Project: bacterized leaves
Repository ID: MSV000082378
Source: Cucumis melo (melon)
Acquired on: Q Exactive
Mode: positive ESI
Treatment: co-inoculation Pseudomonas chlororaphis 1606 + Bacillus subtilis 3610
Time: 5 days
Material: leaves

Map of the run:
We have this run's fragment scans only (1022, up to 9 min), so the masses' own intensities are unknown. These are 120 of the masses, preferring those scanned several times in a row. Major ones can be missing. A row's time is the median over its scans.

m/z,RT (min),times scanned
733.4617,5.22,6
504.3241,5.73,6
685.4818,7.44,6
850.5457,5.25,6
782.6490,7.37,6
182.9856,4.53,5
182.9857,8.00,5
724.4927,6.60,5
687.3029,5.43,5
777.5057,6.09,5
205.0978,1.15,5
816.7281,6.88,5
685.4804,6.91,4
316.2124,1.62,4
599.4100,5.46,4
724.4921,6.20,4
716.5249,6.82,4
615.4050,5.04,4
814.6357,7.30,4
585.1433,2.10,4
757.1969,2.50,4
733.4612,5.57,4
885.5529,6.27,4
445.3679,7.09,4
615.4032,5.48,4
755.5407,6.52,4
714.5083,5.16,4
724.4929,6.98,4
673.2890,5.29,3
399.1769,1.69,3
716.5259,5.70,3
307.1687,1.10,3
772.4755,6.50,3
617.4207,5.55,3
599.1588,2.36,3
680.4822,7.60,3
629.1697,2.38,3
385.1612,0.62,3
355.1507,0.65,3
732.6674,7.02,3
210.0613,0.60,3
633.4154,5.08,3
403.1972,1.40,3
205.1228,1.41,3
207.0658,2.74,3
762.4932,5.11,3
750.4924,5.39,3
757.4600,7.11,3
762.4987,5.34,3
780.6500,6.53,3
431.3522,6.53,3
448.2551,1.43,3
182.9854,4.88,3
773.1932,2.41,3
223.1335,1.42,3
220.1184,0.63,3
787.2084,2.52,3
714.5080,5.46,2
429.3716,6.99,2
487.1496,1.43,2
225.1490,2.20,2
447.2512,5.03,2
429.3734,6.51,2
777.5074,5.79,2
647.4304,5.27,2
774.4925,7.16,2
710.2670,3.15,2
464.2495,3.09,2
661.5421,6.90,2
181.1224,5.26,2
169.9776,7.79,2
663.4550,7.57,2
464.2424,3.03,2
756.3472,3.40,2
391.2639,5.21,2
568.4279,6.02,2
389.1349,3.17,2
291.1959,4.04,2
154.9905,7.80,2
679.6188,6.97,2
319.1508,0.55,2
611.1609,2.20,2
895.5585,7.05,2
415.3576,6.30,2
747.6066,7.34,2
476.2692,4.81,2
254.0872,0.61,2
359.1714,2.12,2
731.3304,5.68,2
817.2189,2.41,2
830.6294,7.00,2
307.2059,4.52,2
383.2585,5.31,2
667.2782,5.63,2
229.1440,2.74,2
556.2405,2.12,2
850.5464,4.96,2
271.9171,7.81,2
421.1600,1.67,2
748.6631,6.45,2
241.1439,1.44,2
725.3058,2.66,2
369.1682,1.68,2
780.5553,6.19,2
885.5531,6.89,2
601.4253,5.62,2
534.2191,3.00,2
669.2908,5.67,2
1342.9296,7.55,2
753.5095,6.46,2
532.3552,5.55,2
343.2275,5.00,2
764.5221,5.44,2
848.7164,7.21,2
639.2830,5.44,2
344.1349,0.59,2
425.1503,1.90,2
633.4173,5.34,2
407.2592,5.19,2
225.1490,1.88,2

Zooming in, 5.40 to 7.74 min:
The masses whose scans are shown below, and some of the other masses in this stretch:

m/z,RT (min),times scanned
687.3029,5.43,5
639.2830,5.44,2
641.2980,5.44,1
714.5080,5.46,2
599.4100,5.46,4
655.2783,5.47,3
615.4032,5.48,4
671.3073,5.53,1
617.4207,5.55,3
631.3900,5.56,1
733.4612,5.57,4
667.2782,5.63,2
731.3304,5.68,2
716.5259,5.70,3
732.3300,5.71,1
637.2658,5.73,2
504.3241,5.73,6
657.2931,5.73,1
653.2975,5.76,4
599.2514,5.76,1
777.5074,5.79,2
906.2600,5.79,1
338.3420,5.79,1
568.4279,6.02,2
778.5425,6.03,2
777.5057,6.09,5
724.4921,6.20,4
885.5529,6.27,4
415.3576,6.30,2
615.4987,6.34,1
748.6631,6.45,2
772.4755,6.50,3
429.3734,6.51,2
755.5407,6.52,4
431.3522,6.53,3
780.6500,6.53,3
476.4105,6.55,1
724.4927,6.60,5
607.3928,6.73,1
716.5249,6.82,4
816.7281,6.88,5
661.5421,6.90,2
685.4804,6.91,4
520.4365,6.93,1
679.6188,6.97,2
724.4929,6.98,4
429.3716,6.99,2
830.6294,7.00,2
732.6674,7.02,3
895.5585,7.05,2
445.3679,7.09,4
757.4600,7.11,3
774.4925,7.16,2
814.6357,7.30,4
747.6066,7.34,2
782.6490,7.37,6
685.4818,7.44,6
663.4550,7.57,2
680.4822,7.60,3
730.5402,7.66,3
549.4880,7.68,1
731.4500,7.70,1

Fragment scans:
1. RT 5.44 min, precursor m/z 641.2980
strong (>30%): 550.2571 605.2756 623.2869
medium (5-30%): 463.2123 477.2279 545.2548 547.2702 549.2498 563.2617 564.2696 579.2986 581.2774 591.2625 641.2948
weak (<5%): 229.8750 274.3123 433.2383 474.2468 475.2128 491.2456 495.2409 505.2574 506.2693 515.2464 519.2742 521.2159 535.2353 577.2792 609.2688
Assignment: Likely formula C36H40N4O7 ([M+H]+, ion C36H41N4O7+). Likely class: Tetrapyrroles and derivatives.
Peak assignments:
- 641.2948: C36H41N4O7+ precursor
- 623.2869: C36H39N4O6+
- 605.2756: C36H37N4O5+
- 591.2625: C35H35N4O5+
- 581.2774: C34H37N4O5+
- 579.2986: C35H39N4O4+
- 564.2696: C31H38N3O7+
- 549.2498: C33H33N4O4+

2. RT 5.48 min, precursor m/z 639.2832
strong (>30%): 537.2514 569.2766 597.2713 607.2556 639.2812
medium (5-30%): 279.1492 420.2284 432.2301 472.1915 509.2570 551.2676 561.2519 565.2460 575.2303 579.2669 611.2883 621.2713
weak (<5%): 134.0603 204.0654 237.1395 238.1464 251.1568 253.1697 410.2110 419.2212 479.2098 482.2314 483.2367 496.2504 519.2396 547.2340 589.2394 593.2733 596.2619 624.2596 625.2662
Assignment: Ion formula C36H39N4O7+; adduct and structure open. Likely class: Tetrapyrroles and derivatives.
Peak assignments:
- 639.2812: C36H39N4O7+ precursor
- 621.2713: C36H37N4O6+
- 611.2883: C35H39N4O6+
- 607.2556: C35H35N4O6+
- 597.2713: C34H37N4O6+
- 575.2303: C34H31N4O5+
- 569.2766: C33H37N4O5+
- 565.2460: C33H33N4O5+
- 537.2514: C32H33N4O4+
- 472.1915: C32H26NO3+
- 420.2284: C25H30N3O3+
- 279.1492: C18H19N2O+
- 204.0654: C11H10NO3+

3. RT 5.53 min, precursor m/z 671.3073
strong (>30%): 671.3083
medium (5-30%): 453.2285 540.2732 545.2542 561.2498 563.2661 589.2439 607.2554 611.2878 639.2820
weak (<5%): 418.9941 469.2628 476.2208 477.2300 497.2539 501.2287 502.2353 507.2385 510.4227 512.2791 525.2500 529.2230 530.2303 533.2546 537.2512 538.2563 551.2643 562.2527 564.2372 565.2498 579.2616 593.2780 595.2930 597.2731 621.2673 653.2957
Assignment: Likely formula C37H42N4O8 ([M+H]+, ion C37H43N4O8+). Likely class: Tetrapyrroles and derivatives.
Peak assignments:
- 671.3083: C37H43N4O8+ precursor
- 653.2957: C37H41N4O7+
- 639.2820: C36H39N4O7+
- 611.2878: C35H39N4O6+
- 607.2554: C35H35N4O6+
- 595.2930: C35H39N4O5+
- 589.2439: C35H33N4O5+
- 579.2616: C34H35N4O5+
- 538.2563: C29H36N3O7+
- 530.2303: C30H32N3O6+
- 529.2230: C32H33O7+
- 525.2500: C31H33N4O4+
- 512.2791: C33H38NO4+
- 502.2353: C29H32N3O5+
- 501.2287: C31H33O6+
- 477.2300: C30H29N4O2+
- 469.2628: C34H33N2+
Structure candidates for C37H42N4O8 [M+H]+, most likely first:
- 0.10 CCC1c2cc3[nH]c(c(C(=O)C(=O)OC)c4nc(cc5[nH]c(cc(n2)C1C)c(C(C)=O)c5C)C(C)C4CCC(=O)OC)c(C(=O)OC)c3C
- 0.90 none of these

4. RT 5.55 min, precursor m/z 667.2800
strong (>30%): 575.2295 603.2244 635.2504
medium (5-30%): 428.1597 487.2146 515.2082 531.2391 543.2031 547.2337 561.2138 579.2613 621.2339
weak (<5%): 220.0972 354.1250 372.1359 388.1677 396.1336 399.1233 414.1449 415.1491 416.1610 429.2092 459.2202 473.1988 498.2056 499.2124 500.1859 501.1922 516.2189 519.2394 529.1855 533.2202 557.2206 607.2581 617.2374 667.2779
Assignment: Likely formula C37H38N4O8 ([M+H]+, ion C37H39N4O8+). Likely class: Tetrapyrroles and derivatives.
Peak assignments:
- 667.2779: C37H39N4O8+ precursor
- 635.2504: C36H35N4O7+
- 621.2339: C35H33N4O7+
- 607.2581: C35H35N4O6+
- 603.2244: C35H31N4O6+
- 579.2613: C34H35N4O5+
- 575.2295: C34H31N4O5+
- 561.2138: C33H29N4O5+
- 543.2031: C32H31O8+
- 529.1855: C31H29O8+
- 516.2189: C34H30NO4+
- 487.2146: C31H27N4O2+
- 428.1597: C25H22N3O4+
- 416.1610: C24H22N3O4+

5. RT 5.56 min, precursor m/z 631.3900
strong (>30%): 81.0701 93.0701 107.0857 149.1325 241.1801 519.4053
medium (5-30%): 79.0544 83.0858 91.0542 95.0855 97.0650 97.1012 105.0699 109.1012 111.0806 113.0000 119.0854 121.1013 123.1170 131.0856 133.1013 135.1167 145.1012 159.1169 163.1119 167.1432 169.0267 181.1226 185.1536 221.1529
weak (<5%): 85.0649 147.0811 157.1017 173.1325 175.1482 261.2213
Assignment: Low-mass fragments fit 167.1432 C11H19O+, 163.1119 C11H15O+, 159.1169 C12H15+, 149.1325 C11H17+, 145.1012 C11H13+, 135.1167 C10H15+, 133.1013 C10H13+, 131.0856 C10H11+, 123.1170 C9H15+, 121.1013 C9H13+, 119.0854 C9H11+, 111.0806 C7H11O+, 109.1012 C8H13+, 107.0857 C8H11+, 105.0699 C8H9+, 97.1012 C7H13+, 97.0650 C6H9O+, 95.0855 C7H11+, 93.0701 C7H9+, 91.0542 C7H7+, 83.0858 C6H11+, 81.0701 C6H9+, 79.0544 C6H7+. Ranked ion formulas (unconfirmed): C33H61O7P2+, score 0.33.

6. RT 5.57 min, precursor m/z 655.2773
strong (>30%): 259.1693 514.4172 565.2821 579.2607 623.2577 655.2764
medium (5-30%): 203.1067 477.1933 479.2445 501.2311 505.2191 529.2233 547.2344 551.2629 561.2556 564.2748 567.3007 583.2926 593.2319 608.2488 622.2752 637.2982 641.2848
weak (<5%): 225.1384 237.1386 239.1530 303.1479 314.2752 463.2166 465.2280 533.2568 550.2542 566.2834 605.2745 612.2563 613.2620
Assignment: Ion formula probably C36H39N4O8+. Likely class: Tetrapyrroles and derivatives.
Peak assignments:
- 655.2764: C36H39N4O8+ precursor
- 583.2926: C34H39N4O5+
- 579.2607: C34H35N4O5+
- 565.2821: C34H37N4O4+
- 564.2748: C34H36N4O4+•
- 550.2542: C30H36N3O7+
- 479.2445: C30H31N4O2+
- 463.2166: C34H27N2+
- 259.1693: C17H23O2+
- 237.1386: C16H17N2+
- 225.1384: C15H17N2+
- 203.1067: C13H15O2+

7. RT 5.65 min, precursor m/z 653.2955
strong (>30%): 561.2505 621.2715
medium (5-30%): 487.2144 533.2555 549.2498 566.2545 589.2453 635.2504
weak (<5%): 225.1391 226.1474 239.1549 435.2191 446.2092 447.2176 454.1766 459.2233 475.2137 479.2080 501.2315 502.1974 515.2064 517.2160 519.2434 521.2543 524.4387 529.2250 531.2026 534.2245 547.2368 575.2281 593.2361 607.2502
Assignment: Likely formula C37H40N4O7 ([M+H]+, ion C37H41N4O7+). Likely class: Tetrapyrroles and derivatives.
Peak assignments:
- 621.2715: C36H37N4O6+
- 589.2453: C35H33N4O5+
- 566.2545: C35H36NO6+
- 561.2505: C34H33N4O4+
- 549.2498: C33H33N4O4+
- 487.2144: C31H27N4O2+
Structure candidates for C37H40N4O7 [M+H]+, most likely first:
- 0.20 C=Cc1c2[nH]c(c1C)C=C1N=C(C(=C(O)C(=O)OC)C3=NC(=CC4=NC(=C2)C(C)=C4CC)C(C)=C3C(=O)OC)C(CCC(=O)OC)C1C
- 0.12 C=Cc1c(C)c2cc3nc(c4c5nc(cc6[nH]c(cc1[nH]2)c(C)c6CC)C(C)=C5C(=O)OC4(OC)C(=O)OC)C(CCC(=O)OC)C3C
- 0.08 C=CC1=C(C)C2=NC1=Cc1[nH]c(c(CC)c1C)C=C1N=C(C(C(=O)OC)=C1C)C(C(=O)OC)=C1N=C(C2=CO)C(C)C1CCC(=O)OC
- 0.08 C=CC1=C(C)C2=NC1=CC1=NC(=C(CC)C1=CO)C=C1N=C(C(CC(=O)OC)=C3NC(=C2)C(C)C3CCC(=O)OC)C(C(=O)OC)=C1C
- 0.52 none of these

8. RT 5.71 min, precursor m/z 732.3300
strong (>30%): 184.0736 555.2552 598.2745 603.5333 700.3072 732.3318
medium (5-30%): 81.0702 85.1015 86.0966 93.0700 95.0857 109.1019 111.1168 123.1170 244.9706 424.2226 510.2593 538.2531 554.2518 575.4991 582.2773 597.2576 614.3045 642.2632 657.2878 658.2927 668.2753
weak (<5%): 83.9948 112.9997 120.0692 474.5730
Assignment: Low-mass fragments fit 123.1170 C9H15+, 111.1168 C8H15+, 109.1019 C8H13+, 95.0857 C7H11+, 93.0700 C7H9+, 86.0966 C5H12N+, 85.1015 C6H13+, 81.0702 C6H9+.

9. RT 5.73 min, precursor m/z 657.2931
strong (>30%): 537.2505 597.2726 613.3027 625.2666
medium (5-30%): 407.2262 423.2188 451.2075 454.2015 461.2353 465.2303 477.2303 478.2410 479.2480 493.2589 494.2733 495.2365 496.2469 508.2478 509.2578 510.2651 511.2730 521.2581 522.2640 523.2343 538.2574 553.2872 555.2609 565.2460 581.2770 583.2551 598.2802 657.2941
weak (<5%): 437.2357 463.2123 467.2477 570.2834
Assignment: Likely formula C36H40N4O8 ([M+H]+, ion C36H41N4O8+). Likely class: Tetrapyrroles and derivatives.
Peak assignments:
- 657.2941: C36H41N4O8+ precursor
- 625.2666: C35H37N4O7+
- 613.3027: C35H41N4O6+
- 597.2726: C34H37N4O6+
- 583.2551: C33H35N4O6+
- 581.2770: C34H37N4O5+
- 565.2460: C33H33N4O5+
- 555.2609: C32H35N4O5+
- 522.2640: C34H36NO4+
- 521.2581: C34H35NO4+•
- 510.2651: C33H36NO4+
- 509.2578: C33H35NO4+•
- 508.2478: C33H34NO4+
- 479.2480: C35H31N2+
- 467.2477: C34H31N2+
- 461.2353: C30H29N4O+
- 454.2015: C29H28NO4+

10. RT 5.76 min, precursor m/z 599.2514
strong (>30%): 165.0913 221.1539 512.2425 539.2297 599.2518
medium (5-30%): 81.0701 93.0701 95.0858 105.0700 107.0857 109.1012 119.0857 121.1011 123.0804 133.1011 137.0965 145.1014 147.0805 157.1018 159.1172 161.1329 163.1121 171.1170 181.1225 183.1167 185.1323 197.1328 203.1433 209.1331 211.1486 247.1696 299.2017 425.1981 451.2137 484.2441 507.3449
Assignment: Mass differences fit C2H4O2 to 539.2297. Low-mass fragments fit 171.1170 C13H15+, 163.1121 C11H15O+, 161.1329 C12H17+, 159.1172 C12H15+, 157.1018 C12H13+, 145.1014 C11H13+, 137.0965 C9H13O+, 133.1011 C10H13+, 123.0804 C8H11O+, 121.1011 C9H13+, 119.0857 C9H11+, 109.1012 C8H13+, 107.0857 C8H11+, 105.0700 C8H9+, 95.0858 C7H11+, 93.0701 C7H9+, 81.0701 C6H9+. Ranked ion formulas (unconfirmed): C32H39O11+, score 0.23.

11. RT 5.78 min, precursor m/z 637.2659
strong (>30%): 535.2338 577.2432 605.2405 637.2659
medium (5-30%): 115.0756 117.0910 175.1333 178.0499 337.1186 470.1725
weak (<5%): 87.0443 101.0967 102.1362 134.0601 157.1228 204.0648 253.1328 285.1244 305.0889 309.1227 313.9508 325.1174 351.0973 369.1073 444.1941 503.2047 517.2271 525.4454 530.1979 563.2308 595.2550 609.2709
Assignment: Likely formula C36H36N4O7 ([M+H]+, ion C36H37N4O7+). Likely class: Tetrapyrroles and derivatives.
Peak assignments:
- 637.2659: C36H37N4O7+ precursor
- 609.2709: C35H37N4O6+
- 605.2405: C35H33N4O6+
- 595.2550: C34H35N4O6+
- 577.2432: C34H33N4O5+
- 563.2308: C33H31N4O5+
- 535.2338: C32H31N4O4+
- 530.1979: C34H28NO5+
- 470.1725: C27H24N3O5+
- 369.1073: C19H17N2O6+
- 351.0973: C19H15N2O5+
- 337.1186: C19H17N2O4+
- 325.1174: C18H17N2O4+
- 309.1227: C18H17N2O3+
- 305.0889: C13H13N4O5+
- 285.1244: C16H17N2O3+
- 253.1328: C16H17N2O+
- 178.0499: C9H8NO3+
- 175.1333: C9H19O3+
- 134.0601: C8H8NO+
- 117.0910: C6H13O2+
- 115.0756: C6H11O2+
- 87.0443: C4H7O2+

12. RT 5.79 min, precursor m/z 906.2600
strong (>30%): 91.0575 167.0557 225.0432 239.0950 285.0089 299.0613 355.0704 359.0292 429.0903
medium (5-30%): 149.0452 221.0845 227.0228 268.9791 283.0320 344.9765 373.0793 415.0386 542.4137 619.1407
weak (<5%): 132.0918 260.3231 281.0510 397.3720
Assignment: Reads as siloxane background ion.

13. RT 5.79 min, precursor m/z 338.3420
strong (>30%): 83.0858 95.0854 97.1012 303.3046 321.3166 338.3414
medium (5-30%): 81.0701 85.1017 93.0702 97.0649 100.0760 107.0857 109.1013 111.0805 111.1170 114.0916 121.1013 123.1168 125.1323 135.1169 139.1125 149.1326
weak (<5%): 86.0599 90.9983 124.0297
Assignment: Likely formula C22H43NO ([M+H]+, ion C22H44NO+). Likely class: Fatty Acyls.
Peak assignments:
- 338.3414: C22H44NO+ precursor
- 321.3166: C22H41O+
- 303.3046: C22H39+
- 149.1326: C11H17+
- 139.1125: C9H15O+
- 135.1169: C10H15+
- 125.1323: C9H17+
- 123.1168: C9H15+
- 121.1013: C9H13+
- 114.0916: C6H12NO+
- 111.1170: C8H15+
- 111.0805: C7H11O+
- 109.1013: C8H13+
- 107.0857: C8H11+
- 100.0760: C5H10NO+
- 97.1012: C7H13+
- 97.0649: C6H9O+
- 95.0854: C7H11+
- 93.0702: C7H9+
- 86.0599: C4H8NO+
- 85.1017: C6H13+
- 83.0858: C6H11+
- 81.0701: C6H9+

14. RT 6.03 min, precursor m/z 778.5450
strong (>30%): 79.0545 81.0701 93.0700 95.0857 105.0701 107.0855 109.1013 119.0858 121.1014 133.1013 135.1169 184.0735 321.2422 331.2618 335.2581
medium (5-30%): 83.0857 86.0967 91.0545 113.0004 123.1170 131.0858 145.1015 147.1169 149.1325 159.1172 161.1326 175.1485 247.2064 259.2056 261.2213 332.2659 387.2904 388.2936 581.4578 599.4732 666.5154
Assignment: The ion is best explained as C44H76NO10+.
Peak assignments:
- 581.4578: C38H61O4+
- 387.2904: C25H39O3+
- 335.2581: C21H35O3+
- 321.2422: C20H33O3+
- 261.2213: C18H29O+
- 259.2056: C18H27O+
- 247.2064: C17H27O+
- 175.1485: C13H19+
- 161.1326: C12H17+
- 159.1172: C12H15+
- 149.1325: C11H17+
- 147.1169: C11H15+
- 145.1015: C11H13+
- 135.1169: C10H15+
- 133.1013: C10H13+
- 131.0858: C10H11+
- 123.1170: C9H15+
- 121.1014: C9H13+
- 119.0858: C9H11+
- 109.1013: C8H13+
- 107.0855: C8H11+
- 105.0701: C8H9+
- 95.0857: C7H11+
- 93.0700: C7H9+
- 91.0545: C7H7+
- 86.0967: C5H12N+
- 83.0857: C6H11+
- 81.0701: C6H9+
- 79.0545: C6H7+

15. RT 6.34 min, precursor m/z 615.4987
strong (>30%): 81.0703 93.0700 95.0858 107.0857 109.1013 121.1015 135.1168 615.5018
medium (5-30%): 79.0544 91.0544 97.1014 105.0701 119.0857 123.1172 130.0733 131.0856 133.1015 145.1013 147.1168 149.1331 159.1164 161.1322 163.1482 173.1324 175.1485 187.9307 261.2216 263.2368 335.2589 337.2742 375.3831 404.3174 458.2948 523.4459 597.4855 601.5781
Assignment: Ion formula C39H67O5+; adduct and structure open. Likely class: Glycerolipids.
Peak assignments:
- 615.5018: C39H67O5+ precursor
- 337.2742: C21H37O3+
- 335.2589: C21H35O3+
- 263.2368: C18H31O+
- 261.2216: C18H29O+
- 175.1485: C13H19+
- 173.1324: C13H17+
- 163.1482: C12H19+
- 161.1322: C12H17+
- 159.1164: C12H15+
- 149.1331: C11H17+
- 147.1168: C11H15+
- 145.1013: C11H13+
- 135.1168: C10H15+
- 133.1015: C10H13+
- 131.0856: C10H11+
- 123.1172: C9H15+
- 121.1015: C9H13+
- 119.0857: C9H11+
- 109.1013: C8H13+
- 107.0857: C8H11+
- 105.0701: C8H9+
- 97.1014: C7H13+
- 95.0858: C7H11+
- 93.0700: C7H9+
- 91.0544: C7H7+
- 81.0703: C6H9+
- 79.0544: C6H7+

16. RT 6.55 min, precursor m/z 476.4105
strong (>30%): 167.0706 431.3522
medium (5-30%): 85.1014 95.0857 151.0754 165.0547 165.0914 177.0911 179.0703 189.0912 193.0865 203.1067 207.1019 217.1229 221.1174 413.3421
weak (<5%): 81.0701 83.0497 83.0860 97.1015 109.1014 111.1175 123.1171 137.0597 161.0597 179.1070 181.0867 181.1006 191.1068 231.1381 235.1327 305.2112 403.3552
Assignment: Ion C30H54NO3+; neutral C30H53NO3, RDBE 5; structure open.
Peak assignments:
- 431.3522: C28H47O3+
- 413.3421: C28H45O2+
- 221.1174: C13H17O3+
- 217.1229: C14H17O2+
- 207.1019: C12H15O3+
- 203.1067: C13H15O2+
- 193.0865: C11H13O3+
- 189.0912: C12H13O2+
- 181.0867: C10H13O3+
- 179.1070: C11H15O2+
- 179.0703: C10H11O3+
- 177.0911: C11H13O2+
- 167.0706: C9H11O3+
- 165.0914: C10H13O2+
- 165.0547: C9H9O3+
- 151.0754: C9H11O2+
- 95.0857: C7H11+
- 85.1014: C6H13+

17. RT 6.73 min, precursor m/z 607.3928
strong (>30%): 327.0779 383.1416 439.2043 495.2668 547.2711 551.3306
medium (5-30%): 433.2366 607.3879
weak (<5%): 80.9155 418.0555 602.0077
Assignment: Likely formula C38H55O4P ([M+H]+, ion C38H56O4P+). Likely class: Organic phosphoric acids and derivatives.
Peak assignments:
- 607.3879: C38H56O4P+ precursor
- 551.3306: C34H48O4P+
- 495.2668: C30H40O4P+
- 439.2043: C26H32O4P+
- 383.1416: C22H24O4P+
- 327.0779: C18H16O4P+
Structure candidates for C38H55O4P [M+H]+, most likely first:
- 0.15 CC(C)(C)c1ccc(OP(=O)(Oc2ccc(C(C)(C)C)cc2C(C)(C)C)Oc2ccc(C(C)(C)C)cc2C(C)(C)C)cc1 (in silico)
- 0.14 (2-tert-butylphenyl) bis(2,4-ditert-butylphenyl) phosphate, CC(C)(C)c1ccc(OP(=O)(Oc2ccccc2C(C)(C)C)Oc2ccc(C(C)(C)C)cc2C(C)(C)C)c(C(C)(C)C)c1
- 0.71 none of these

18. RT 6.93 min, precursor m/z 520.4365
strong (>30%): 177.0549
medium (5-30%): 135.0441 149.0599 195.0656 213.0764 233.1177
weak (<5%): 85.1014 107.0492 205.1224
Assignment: Likely formula C32H54O4 ([M+NH4]+, ion C32H58NO4+).
Peak assignments:
- 233.1177: C14H17O3+
- 195.0656: C10H11O4+
- 177.0549: C10H9O3+
- 149.0599: C9H9O2+
- 135.0441: C8H7O2+

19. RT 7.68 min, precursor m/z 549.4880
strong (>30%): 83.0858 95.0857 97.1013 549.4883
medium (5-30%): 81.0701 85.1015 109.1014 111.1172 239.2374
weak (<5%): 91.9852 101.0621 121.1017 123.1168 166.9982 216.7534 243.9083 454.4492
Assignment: Ion formula C35H65O4+; adduct and structure open.
Peak assignments:
- 549.4883: C35H65O4+ precursor
- 239.2374: C16H31O+
- 123.1168: C9H15+
- 121.1017: C9H13+
- 111.1172: C8H15+
- 109.1014: C8H13+
- 97.1013: C7H13+
- 95.0857: C7H11+
- 85.1015: C6H13+
- 83.0858: C6H11+
- 81.0701: C6H9+

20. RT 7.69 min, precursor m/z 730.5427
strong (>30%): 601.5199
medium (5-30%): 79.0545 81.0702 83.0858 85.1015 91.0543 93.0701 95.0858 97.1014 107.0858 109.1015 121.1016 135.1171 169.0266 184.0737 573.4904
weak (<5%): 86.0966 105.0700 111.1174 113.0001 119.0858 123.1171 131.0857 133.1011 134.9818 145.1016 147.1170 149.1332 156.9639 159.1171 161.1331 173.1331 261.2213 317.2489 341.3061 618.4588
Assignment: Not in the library, but it fragments like PE 36:3 offset by -12.0000 = -C. Formula C40H76NO8P, [M+H]+. Treat the relationship as a lead only.
Peak assignments:
- 601.5199: C39H69O4+
- 341.3061: C21H41O3+
- 317.2489: C21H33O2+
- 261.2213: C18H29O+
- 184.0737: C5H15NO4P+
- 173.1331: C13H17+
- 161.1331: C12H17+
- 159.1171: C12H15+
- 149.1332: C11H17+
- 147.1170: C11H15+
- 145.1016: C11H13+
- 135.1171: C10H15+
- 133.1011: C10H13+
- 131.0857: C10H11+
- 123.1171: C9H15+
- 121.1016: C9H13+
- 119.0858: C9H11+
- 113.0001: CH6O4P+
- 111.1174: C8H15+
- 109.1015: C8H13+
- 107.0858: C8H11+
- 105.0700: C8H9+
- 97.1014: C7H13+
- 95.0858: C7H11+
- 93.0701: C7H9+
- 91.0543: C7H7+
- 85.1015: C6H13+
- 83.0858: C6H11+
- 81.0702: C6H9+
- 79.0545: C6H7+

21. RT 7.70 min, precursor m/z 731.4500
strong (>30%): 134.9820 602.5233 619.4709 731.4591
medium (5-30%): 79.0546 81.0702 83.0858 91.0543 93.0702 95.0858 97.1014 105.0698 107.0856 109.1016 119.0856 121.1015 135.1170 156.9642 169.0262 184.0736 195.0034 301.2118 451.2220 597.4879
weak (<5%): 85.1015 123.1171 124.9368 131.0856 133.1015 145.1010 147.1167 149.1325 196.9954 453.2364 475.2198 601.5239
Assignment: Low-mass fragments fit 135.1170 C10H15+, 121.1015 C9H13+, 119.0856 C9H11+, 109.1016 C8H13+, 107.0856 C8H11+, 105.0698 C8H9+, 97.1014 C7H13+, 95.0858 C7H11+, 93.0702 C7H9+, 91.0543 C7H7+, 83.0858 C6H11+, 81.0702 C6H9+, 79.0546 C6H7+.

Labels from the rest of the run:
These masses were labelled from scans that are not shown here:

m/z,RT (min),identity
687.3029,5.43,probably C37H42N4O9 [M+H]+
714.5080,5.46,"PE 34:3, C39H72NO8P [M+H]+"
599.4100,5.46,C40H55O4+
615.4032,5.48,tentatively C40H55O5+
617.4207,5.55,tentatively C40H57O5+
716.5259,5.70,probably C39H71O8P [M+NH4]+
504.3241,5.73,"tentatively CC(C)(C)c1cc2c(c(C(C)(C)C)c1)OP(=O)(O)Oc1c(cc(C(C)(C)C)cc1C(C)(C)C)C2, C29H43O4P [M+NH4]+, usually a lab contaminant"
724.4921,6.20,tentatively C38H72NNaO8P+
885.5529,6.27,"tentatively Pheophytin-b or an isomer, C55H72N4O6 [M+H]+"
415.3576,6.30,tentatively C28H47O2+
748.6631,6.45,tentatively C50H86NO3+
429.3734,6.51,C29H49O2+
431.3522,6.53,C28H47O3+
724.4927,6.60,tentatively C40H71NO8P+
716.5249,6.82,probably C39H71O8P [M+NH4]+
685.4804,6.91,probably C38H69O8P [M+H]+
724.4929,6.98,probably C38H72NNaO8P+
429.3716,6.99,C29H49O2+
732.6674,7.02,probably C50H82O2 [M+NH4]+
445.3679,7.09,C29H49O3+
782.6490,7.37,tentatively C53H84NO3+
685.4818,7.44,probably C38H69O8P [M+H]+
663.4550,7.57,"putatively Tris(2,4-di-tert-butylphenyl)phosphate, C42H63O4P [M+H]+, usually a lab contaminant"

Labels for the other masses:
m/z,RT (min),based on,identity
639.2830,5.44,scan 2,C36H39N4O7+
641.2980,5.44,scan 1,probably C36H40N4O7 [M+H]+
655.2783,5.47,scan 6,tentatively C36H39N4O8+
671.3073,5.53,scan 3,probably C37H42N4O8 [M+H]+
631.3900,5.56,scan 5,no label
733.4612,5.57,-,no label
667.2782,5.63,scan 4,probably C37H38N4O8 [M+H]+
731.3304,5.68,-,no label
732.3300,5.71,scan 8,no label
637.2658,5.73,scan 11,probably C36H36N4O7 [M+H]+
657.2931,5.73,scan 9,probably C36H40N4O8 [M+H]+
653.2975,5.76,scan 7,probably C37H40N4O7 [M+H]+
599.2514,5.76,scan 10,no label
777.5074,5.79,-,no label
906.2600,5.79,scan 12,probably a siloxane background ion
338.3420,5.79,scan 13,probably C22H43NO [M+H]+
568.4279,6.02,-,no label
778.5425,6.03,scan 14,C44H76NO10+
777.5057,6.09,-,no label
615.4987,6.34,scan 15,C39H67O5+
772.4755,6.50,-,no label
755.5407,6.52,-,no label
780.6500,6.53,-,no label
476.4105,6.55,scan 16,C30H54NO3+
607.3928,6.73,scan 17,probably C38H55O4P [M+H]+
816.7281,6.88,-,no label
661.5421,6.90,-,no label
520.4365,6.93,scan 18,probably C32H54O4 [M+NH4]+
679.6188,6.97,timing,probably [M+H-2H2O]+ of the molecule that gives 732.6674 (C50H82O2)
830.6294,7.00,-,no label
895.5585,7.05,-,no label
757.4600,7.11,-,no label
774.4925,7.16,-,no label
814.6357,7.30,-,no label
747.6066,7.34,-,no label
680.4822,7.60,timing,"probably [M+NH4]+ of the molecule that gives 663.4550 (putatively Tris(2,4-di-tert-butylphenyl)phosphate), usually a lab contaminant"
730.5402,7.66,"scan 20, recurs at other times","probably C40H76NO8P [M+H]+ (perhaps background, or a peak's tail)"
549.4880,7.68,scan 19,C35H65O4+
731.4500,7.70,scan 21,no label

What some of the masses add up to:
- At 7.02 min, 2 masses probably come from one molecule, C50H82O2: 732.6674 [M+NH4]+ and 679.6188 [M+H-2H2O]+.
- At 7.57 min, 2 masses probably come from one molecule, putatively Tris(2,4-di-tert-butylphenyl)phosphate (C42H63O4P), usually a lab contaminant: 663.4550 [M+H]+ and 680.4822 [M+NH4]+.